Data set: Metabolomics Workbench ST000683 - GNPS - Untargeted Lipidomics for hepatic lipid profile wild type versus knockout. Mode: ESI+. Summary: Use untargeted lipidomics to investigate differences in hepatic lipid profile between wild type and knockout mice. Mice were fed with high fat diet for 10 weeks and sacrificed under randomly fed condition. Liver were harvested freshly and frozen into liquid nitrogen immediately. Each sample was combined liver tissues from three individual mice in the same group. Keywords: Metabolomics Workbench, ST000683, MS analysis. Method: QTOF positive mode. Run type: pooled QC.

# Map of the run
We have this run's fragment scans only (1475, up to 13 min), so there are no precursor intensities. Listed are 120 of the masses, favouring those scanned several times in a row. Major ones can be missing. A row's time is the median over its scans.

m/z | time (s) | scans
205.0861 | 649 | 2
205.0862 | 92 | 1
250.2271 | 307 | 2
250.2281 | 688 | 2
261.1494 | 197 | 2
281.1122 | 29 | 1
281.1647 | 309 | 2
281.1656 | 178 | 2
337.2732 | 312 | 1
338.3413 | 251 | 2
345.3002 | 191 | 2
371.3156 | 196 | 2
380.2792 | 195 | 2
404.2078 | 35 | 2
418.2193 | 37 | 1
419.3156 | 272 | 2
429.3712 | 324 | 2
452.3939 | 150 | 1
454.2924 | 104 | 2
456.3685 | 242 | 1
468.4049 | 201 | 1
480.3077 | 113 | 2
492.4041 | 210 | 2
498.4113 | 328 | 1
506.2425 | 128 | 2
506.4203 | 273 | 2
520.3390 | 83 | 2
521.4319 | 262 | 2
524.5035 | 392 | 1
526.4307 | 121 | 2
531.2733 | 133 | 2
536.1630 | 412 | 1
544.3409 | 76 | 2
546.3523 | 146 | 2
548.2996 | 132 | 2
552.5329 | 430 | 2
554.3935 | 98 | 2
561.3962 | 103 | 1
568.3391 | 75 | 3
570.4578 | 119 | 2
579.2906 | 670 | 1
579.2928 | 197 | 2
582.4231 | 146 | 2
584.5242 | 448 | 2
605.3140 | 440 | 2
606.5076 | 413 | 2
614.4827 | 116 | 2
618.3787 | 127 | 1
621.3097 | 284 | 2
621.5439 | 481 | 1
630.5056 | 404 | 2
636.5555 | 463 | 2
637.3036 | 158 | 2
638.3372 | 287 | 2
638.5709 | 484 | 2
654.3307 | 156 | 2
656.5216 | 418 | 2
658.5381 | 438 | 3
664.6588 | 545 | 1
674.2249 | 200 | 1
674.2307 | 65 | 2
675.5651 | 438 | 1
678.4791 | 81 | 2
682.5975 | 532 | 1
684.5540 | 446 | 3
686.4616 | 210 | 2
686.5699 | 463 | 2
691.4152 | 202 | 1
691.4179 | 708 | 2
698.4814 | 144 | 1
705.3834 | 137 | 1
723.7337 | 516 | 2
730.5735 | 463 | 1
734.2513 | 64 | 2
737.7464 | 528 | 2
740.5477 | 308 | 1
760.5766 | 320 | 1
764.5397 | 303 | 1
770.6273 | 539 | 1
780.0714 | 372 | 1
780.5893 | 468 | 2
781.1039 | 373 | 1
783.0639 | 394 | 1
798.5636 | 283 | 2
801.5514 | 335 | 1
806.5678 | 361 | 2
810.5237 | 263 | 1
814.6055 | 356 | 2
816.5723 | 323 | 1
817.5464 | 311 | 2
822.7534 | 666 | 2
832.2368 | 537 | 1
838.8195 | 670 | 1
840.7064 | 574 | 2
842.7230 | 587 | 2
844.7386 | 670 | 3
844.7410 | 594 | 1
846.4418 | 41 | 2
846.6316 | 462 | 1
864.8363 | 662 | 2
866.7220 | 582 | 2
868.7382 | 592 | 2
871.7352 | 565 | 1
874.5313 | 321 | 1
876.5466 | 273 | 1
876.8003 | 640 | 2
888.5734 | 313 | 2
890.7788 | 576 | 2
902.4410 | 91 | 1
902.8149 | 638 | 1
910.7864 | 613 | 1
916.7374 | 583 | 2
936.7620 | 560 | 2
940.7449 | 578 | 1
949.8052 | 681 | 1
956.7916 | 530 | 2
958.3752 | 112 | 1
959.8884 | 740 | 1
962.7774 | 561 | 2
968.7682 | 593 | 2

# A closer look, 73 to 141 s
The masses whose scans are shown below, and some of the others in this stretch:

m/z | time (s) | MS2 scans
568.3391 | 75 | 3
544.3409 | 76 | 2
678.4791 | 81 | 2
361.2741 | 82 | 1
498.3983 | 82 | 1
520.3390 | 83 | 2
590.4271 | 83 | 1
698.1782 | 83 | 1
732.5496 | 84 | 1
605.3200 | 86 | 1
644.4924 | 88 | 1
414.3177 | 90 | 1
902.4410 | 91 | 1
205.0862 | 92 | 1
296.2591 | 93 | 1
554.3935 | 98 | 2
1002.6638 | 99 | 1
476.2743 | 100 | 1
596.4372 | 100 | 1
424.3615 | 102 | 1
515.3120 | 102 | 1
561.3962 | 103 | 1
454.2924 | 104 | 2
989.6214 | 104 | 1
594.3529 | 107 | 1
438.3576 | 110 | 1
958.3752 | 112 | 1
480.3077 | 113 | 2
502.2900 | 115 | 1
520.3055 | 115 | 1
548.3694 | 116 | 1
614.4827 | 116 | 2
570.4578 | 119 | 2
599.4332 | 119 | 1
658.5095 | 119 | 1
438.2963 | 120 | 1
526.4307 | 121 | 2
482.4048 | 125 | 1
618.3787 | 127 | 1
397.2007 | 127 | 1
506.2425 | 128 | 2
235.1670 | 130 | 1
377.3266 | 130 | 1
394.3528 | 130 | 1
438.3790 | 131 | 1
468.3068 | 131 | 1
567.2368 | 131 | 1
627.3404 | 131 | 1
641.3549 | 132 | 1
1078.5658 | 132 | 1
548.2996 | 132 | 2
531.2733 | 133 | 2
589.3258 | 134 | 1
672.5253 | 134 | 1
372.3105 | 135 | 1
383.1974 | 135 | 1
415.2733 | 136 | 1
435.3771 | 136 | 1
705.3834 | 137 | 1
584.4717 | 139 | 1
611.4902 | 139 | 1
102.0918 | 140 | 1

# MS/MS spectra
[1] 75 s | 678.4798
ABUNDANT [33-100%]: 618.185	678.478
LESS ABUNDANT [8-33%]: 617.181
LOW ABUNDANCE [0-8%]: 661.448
Best ion formula, uncertain: C35H68NO11+. Much of the strong signal is not assigned to this ion.

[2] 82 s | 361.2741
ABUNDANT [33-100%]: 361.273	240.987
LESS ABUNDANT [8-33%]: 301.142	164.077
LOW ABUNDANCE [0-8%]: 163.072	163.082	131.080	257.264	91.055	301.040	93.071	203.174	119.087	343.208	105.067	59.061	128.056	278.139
Best ion formula, uncertain: C23H37O3+. The call may need more than this one scan.

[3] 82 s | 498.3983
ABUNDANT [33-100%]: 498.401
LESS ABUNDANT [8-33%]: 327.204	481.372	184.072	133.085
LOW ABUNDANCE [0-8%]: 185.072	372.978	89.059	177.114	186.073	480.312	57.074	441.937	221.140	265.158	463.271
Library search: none. Formula: undetermined. Precursor loses NH3 to 481.372. Low-mass fragments fit 89.059 C4H9O2+.

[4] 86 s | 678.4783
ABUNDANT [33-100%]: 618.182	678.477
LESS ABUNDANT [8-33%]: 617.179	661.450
Best ion formula, uncertain: C35H68NO11+. Much of the strong signal is not assigned to this ion.

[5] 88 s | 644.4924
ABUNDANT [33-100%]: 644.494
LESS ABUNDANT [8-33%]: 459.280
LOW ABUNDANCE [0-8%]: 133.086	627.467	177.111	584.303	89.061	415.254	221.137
Tentatively CCCCCCCCCCCCOCCOCCOCCOCCOCCOCCOCCOCCOCCOCCO or a related isomer (C32H66O11, [M+NH4]+). Likely class: Organooxygen compounds.
Assigned peaks: 89.061 C4H9O2+; 133.086 C6H13O3+; 177.111 C8H17O4+; 221.137 C10H21O5+; 415.254 C18H39O10+; 459.280 C20H43O11+ loss of C12H27N; 627.467 C32H67O11+ loss of NH3; 644.494 precursor
Candidates for C32H66O11 [M+NH4]+, with the chance of each: CCCCCCCCCCCCOCCOCCOCCOCCOCCOCCOCCOCCOCCOCCO, p=0.35; CCCCCCCCCCC(C)OCCOCCOCCOCCOCCOCCOCCOCCOCCOCCO (in silico), p=0.03; none of these, p=0.62

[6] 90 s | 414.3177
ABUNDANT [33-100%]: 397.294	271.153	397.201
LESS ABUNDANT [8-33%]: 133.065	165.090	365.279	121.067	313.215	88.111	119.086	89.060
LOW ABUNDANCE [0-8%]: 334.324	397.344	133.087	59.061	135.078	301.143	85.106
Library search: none. Formula: undetermined. Low-mass fragments fit 119.086 C9H11+, 89.060 C4H9O2+, 59.061 C2H7N2+.

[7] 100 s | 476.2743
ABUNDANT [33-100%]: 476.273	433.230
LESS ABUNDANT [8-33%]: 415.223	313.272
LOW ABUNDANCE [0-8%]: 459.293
C21H44NO7P, seen as [M+Na]+: LPE 16:0. (lysophosphatidylethanolamine).
Assigned peaks: 313.272 C19H37O3+ loss of C2H7NNaO4P; 415.223 C19H37NaO6P+ loss of C2H7NO; 476.273 precursor

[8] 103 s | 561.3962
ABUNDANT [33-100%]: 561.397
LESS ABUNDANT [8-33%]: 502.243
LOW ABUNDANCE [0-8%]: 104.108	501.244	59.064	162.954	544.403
Best ion formula, uncertain: C28H58NaO9+. This ion alone may not settle the call.

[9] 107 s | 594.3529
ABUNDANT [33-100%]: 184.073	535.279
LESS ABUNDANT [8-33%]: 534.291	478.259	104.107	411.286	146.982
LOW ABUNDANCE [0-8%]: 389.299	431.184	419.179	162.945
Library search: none. Formula: undetermined. Precursor loses C3H9N to 535.279. Low-mass fragments fit 104.107 C5H14NO+.

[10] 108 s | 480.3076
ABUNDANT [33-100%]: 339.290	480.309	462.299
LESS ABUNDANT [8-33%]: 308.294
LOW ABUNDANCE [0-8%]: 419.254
LPE 18:1, C23H46NO7P, [M+H]+; lysophosphatidylethanolamine by its class-specific fragments.
Assigned peaks: 308.294 C20H38NO+ loss of C3H9O6P; 339.290 C21H39O3+ loss of C2H8NO4P; 419.254 C21H40O6P+ loss of C2H7NO; 462.299 C23H45NO6P+ loss of H2O; 480.309 precursor

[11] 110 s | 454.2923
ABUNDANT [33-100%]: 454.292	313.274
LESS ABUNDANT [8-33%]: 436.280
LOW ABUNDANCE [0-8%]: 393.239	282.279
Comes out with scan 7, and the two masses fit one molecule, C21H44NO7P, as [M+Na]+ there and [M+H]+ here. Lipid: LPE 16:0 (C21H44NO7P, [M+H]+).
Assigned peaks: 282.279 C18H36NO+ loss of C3H9O6P; 313.274 C19H37O3+ loss of C2H8NO4P; 393.239 C19H38O6P+ loss of C2H7NO; 436.280 C21H43NO6P+ loss of H2O; 454.292 precursor

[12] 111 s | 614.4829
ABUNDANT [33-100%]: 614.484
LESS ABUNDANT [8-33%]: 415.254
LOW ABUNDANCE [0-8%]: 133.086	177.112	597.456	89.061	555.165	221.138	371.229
Ion C31H68NO10+, likely [M+NH4]+ of C31H64O10; structure open.
Assigned peaks: 89.061 C4H9O2+; 133.086 C6H13O3+; 177.112 C8H17O4+; 221.138 C10H21O5+; 371.229 C16H35O9+; 415.254 C18H39O10+ loss of C13H29N; 597.456 C31H65O10+ loss of NH3; 614.484 precursor
Candidates for C31H64O10 [M+NH4]+, with the chance of each: CCCCCCCCCCCCCOCCOCCOCCOCCOCCOCCOCCOCCOCCO, p=0.05; CCCCCCCC(CCCCC)OCCOCCOCCOCCOCCOCCOCCOCCOCCO, p=0.05; CCCCCCCCCCCC(C)OCCOCCOCCOCCOCCOCCOCCOCCOCCO (in silico), p=0.03; none of these, p=0.87

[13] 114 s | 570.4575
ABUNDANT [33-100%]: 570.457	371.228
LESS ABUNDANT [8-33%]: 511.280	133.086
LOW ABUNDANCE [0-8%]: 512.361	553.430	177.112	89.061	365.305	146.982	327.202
Ion C29H64NO9+, likely [M+NH4]+ of C29H60O9; structure open.
Assigned peaks: 89.061 C4H9O2+; 133.086 C6H13O3+; 177.112 C8H17O4+; 327.202 C14H31O8+; 371.228 C16H35O9+ loss of C13H29N; 553.430 C29H61O9+ loss of NH3; 570.457 precursor
Candidates for C29H60O9 [M+NH4]+, with the chance of each: CCCCCCCCCCCC(C)OCCOCCOCCOCCOCCOCCOCCOCCO, p=0.23; CCCCCCCCCCCCCOCCOCCOCCOCCOCCOCCOCCOCCO, p=0.06; CCCCCCC(CCCCCC)OCCOCCOCCOCCOCCOCCOCCOCCO (in silico), p=0.03; none of these, p=0.68

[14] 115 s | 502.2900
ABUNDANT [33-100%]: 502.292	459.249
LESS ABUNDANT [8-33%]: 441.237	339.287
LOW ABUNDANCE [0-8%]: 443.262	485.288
Elutes with scan 10, and the two masses fit one molecule, C23H46NO7P, as [M+H]+ there and [M+Na]+ here. LPE 18:1, C23H46NO7P, [M+Na]+ (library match). Compound class: lysophosphatidylethanolamine.
Assigned peaks: 339.287 C19H40NaO3+ loss of C4H6NO4P; 441.237 C21H39NaO6P+ loss of C2H7NO; 459.249 C21H41NaO7P+ loss of C2H5N; 502.292 precursor

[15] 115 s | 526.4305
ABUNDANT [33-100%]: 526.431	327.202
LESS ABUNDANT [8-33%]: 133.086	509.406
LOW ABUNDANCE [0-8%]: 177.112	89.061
Ion C27H60NO8+, likely [M+NH4]+ of C27H56O8; structure open. Likely class: Organooxygen compounds.
Assigned peaks: 327.202 C14H31O8+ loss of C13H29N; 509.406 C27H57O8+ loss of NH3; 526.431 precursor

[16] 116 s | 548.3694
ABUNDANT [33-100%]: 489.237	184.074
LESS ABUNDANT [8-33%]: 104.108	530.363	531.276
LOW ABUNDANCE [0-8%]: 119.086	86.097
Level 3: LPC 20:2 | C28H54NO7P | [M+H]+. Double-bond position and branching are not determined.
Assigned peaks: 86.097 C5H12N+; 104.108 C5H14NO+; 119.086 C9H11+; 184.074 C5H15NO4P+; 530.363 C28H53NO6P+ loss of H2O

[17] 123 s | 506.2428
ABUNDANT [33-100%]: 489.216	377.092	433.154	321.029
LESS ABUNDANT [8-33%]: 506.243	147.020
Ion C23H42NO7P2+, likely [M+NH4]+ of C23H38O7P2; structure open.
Assigned peaks: 147.020 C5H8O3P+; 321.029 C11H15O7P2+ loss of C12H27N; 377.092 C15H23O7P2+ loss of C8H19N; 433.154 C19H31O7P2+ loss of C4H11N; 489.216 C23H39O7P2+ loss of NH3; 506.243 precursor
Candidates for C23H38O7P2 [M+NH4]+, with the chance of each: CC(C)(C)c1cc(C(C)(C)C)c(OP2OCC3(CO2)COP(=O)(O)OC3)c(C(C)(C)C)c1 (in silico), p=0.18; none of these, p=0.82

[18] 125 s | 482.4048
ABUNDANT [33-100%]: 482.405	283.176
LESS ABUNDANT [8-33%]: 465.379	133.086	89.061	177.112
Ion C25H56NO7+, likely [M+NH4]+ of C25H52O7; structure open.
Assigned peaks: 283.176 C12H27O7+ loss of C13H29N; 465.379 C25H53O7+ loss of NH3; 482.405 precursor
Candidates for C25H52O7 [M+NH4]+, with the chance of each: CCCCCCCCCCCCCOCCOCCOCCOCCOCCOCCO, p=0.22; CCCCCCCCCCCC(C)OCCOCCOCCOCCOCCOCCO (in silico), p=0.10; none of these, p=0.68

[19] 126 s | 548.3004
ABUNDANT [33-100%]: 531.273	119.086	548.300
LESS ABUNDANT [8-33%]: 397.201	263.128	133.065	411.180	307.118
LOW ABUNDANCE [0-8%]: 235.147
Ion C33H42NO6+, likely [M+NH4]+ of C33H38O6; structure open.
Assigned peaks: 119.086 C9H11+; 133.065 C9H9O+; 235.147 C18H19+; 263.128 C15H19O4+; 307.118 C16H19O6+; 397.201 C24H29O5+ loss of C9H13NO; 411.180 C24H27O6+ loss of C9H15N; 531.273 C33H39O6+ loss of NH3; 548.300 precursor

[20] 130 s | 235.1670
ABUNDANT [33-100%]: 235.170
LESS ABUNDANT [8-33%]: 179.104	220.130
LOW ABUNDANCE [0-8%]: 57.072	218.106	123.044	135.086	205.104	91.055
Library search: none. Formula: undetermined. Precursor loses C4H8 to 179.104.

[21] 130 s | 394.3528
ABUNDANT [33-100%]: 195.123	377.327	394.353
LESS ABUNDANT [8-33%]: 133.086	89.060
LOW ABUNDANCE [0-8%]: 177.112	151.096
Ion C21H48NO5+, likely [M+NH4]+ of C21H44O5; structure open. Likely class: Organooxygen compounds.
Assigned peaks: 151.096 C6H15O4+; 195.123 C8H19O5+ loss of C13H29N; 377.327 C21H45O5+ loss of NH3; 394.353 precursor
Candidates for C21H44O5 [M+NH4]+, with the chance of each: 2-[2-[2-(2-tridecoxyethoxy)ethoxy]ethoxy]ethanol, CCCCCCCCCCCCCOCCOCCOCCOCCO, p=0.26; 2-[2-[2-[2-(11-methyldodecoxy)ethoxy]ethoxy]ethoxy]ethanol, CC(C)CCCCCCCCCCOCCOCCOCCOCCO, p=0.03; none of these, p=0.71

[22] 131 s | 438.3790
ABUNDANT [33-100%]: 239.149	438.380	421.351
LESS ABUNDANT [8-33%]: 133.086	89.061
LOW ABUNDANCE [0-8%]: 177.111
Ion C23H52NO6+, likely [M+NH4]+ of C23H48O6; structure open. Likely class: Organooxygen compounds.
Assigned peaks: 239.149 C10H23O6+ loss of C13H29N; 421.351 C23H49O6+ loss of NH3; 438.380 precursor
Candidates for C23H48O6 [M+NH4]+, with the chance of each: 2-[2-[2-[2-(2-tridecoxyethoxy)ethoxy]ethoxy]ethoxy]ethanol, CCCCCCCCCCCCCOCCOCCOCCOCCOCCO, p=0.20; CCCCCCCCCCCC(C)OCCOCCOCCOCCOCCO (in silico), p=0.08; CC(C)CC(C)CCCC(C)CCOCCOCCOCCOCCOCCO, p=0.03; none of these, p=0.69

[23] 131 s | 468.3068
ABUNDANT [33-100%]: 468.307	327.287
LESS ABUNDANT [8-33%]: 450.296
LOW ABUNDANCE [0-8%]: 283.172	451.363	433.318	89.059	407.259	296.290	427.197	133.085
lysophosphatidylethanolamine; LPE 17:0; C22H46NO7P; [M+H]+. The spectrum gives chain length, not branching or attachment site.
Assigned peaks: 89.059 C4H9O2+; 450.296 C22H45NO6P+ loss of H2O; 468.307 precursor

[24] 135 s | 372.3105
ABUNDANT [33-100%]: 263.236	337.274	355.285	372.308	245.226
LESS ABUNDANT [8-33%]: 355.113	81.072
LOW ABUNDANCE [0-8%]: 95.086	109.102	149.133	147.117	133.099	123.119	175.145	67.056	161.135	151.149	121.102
The ion is C21H42NO4+. Likely class: Fatty Acyls.
Assigned peaks: 95.086 C7H11+; 109.102 C8H13+; 121.102 C9H13+; 147.117 C11H15+; 149.133 C11H17+; 151.149 C11H19+; 245.226 C18H29+; 263.236 C18H31O+; 337.274 C21H37O3+ loss of H2O + NH3; 355.285 C21H39O4+ loss of NH3; 372.308 precursor

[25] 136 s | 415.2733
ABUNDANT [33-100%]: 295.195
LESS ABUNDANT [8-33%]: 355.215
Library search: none. Tentative formulas, best first: C20H39N4O3S+, score 0.10.

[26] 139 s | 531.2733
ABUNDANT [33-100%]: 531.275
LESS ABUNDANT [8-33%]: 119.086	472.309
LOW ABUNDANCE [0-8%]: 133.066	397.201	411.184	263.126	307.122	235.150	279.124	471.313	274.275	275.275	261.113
This mass peaks at the same time as that of scan 19, and the two masses fit one molecule, C33H38O6, as [M+NH4]+ there and [M+H]+ here. So this ion is probably C33H39O6+.
Assigned peaks: 119.086 C9H11+; 133.066 C9H9O+; 261.113 C15H17O4+; 279.124 C15H19O5+; 397.201 C24H29O5+ loss of C9H10O; 531.275 precursor

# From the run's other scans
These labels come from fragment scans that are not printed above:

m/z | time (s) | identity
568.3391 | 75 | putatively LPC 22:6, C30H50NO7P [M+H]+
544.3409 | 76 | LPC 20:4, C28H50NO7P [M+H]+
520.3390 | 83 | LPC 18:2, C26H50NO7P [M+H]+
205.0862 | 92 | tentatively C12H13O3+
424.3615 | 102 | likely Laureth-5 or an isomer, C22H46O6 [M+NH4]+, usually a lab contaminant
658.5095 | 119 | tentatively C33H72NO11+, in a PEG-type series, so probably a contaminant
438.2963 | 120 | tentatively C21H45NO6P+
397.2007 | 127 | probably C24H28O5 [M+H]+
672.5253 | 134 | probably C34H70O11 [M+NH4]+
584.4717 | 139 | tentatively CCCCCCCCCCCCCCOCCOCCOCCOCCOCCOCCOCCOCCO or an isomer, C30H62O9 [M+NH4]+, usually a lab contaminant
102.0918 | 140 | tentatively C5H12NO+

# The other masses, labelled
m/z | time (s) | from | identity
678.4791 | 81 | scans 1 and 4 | tentatively C35H68NO11+ (the spectrum may be mixed)
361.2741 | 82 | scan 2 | tentatively C23H37O3+
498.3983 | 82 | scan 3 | unknown
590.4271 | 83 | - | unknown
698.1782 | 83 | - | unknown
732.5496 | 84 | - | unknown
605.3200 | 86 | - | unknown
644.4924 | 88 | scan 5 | tentatively CCCCCCCCCCCCOCCOCCOCCOCCOCCOCCOCCOCCOCCOCCO or an isomer, C32H66O11 [M+NH4]+, usually a lab contaminant
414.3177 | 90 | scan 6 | unknown
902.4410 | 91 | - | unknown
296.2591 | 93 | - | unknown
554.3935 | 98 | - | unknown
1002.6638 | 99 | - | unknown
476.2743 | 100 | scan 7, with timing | probably [M+Na]+ of the molecule that gives 454.2924 (LPE 16:0)
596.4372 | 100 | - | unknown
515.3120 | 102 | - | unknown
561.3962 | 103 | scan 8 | tentatively C28H58NaO9+
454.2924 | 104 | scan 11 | LPE 16:0, C21H44NO7P [M+H]+
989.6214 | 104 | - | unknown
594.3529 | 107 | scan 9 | unknown
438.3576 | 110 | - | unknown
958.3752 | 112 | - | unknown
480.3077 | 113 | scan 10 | LPE 18:1, C23H46NO7P [M+H]+
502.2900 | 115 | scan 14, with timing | probably [M+Na]+ of the molecule that gives 480.3077 (LPE 18:1)
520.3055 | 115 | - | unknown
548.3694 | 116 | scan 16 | LPC 20:2, C28H54NO7P [M+H]+
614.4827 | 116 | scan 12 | probably C31H64O10 [M+NH4]+, in a PEG-type series, so probably a contaminant
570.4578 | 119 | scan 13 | probably C29H60O9 [M+NH4]+, in a PEG-type series, so probably a contaminant
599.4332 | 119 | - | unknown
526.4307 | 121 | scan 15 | probably C27H56O8 [M+NH4]+, in a PEG-type series, so probably a contaminant
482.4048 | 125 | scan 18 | probably C25H52O7 [M+NH4]+, in a PEG-type series, so probably a contaminant
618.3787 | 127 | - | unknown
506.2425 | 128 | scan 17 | probably C23H38O7P2 [M+NH4]+
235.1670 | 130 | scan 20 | unknown
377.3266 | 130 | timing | probably [M+H]+ of the molecule that gives 394.3528 (C21H44O5), in a PEG-type series, so probably a contaminant
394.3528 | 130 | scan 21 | probably C21H44O5 [M+NH4]+, in a PEG-type series, so probably a contaminant
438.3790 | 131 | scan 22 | probably C23H48O6 [M+NH4]+, in a PEG-type series, so probably a contaminant
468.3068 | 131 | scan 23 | LPE 17:0, C22H46NO7P [M+H]+
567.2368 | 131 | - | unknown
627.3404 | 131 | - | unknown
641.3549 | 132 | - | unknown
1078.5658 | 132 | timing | probably [2M+NH4]+ of the molecule that gives 548.2996 (C33H38O6)
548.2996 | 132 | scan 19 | probably C33H38O6 [M+NH4]+
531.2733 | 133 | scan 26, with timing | probably [M+H]+ of the molecule that gives 548.2996 (C33H38O6)
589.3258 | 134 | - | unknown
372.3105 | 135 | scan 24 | C21H42NO4+
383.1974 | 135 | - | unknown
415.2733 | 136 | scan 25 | unknown
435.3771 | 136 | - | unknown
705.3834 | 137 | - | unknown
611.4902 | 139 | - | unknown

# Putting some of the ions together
- At 104 s, 2 masses probably come from one molecule, LPE 16:0 (C21H44NO7P): 454.2924 [M+H]+ and 476.2743 [M+Na]+.
- At 113 s, 2 masses probably come from one molecule, LPE 18:1 (C23H46NO7P): 480.3077 [M+H]+ and 502.2900 [M+Na]+.
- At 130 s, 2 masses probably come from one molecule, C21H44O5, in a PEG-type series, so probably a contaminant: 394.3528 [M+NH4]+ and 377.3266 [M+H]+.
- At 132 s, 3 masses probably come from one molecule, C33H38O6: 548.2996 [M+NH4]+, 531.2733 [M+H]+ and 1078.5658 [2M+NH4]+.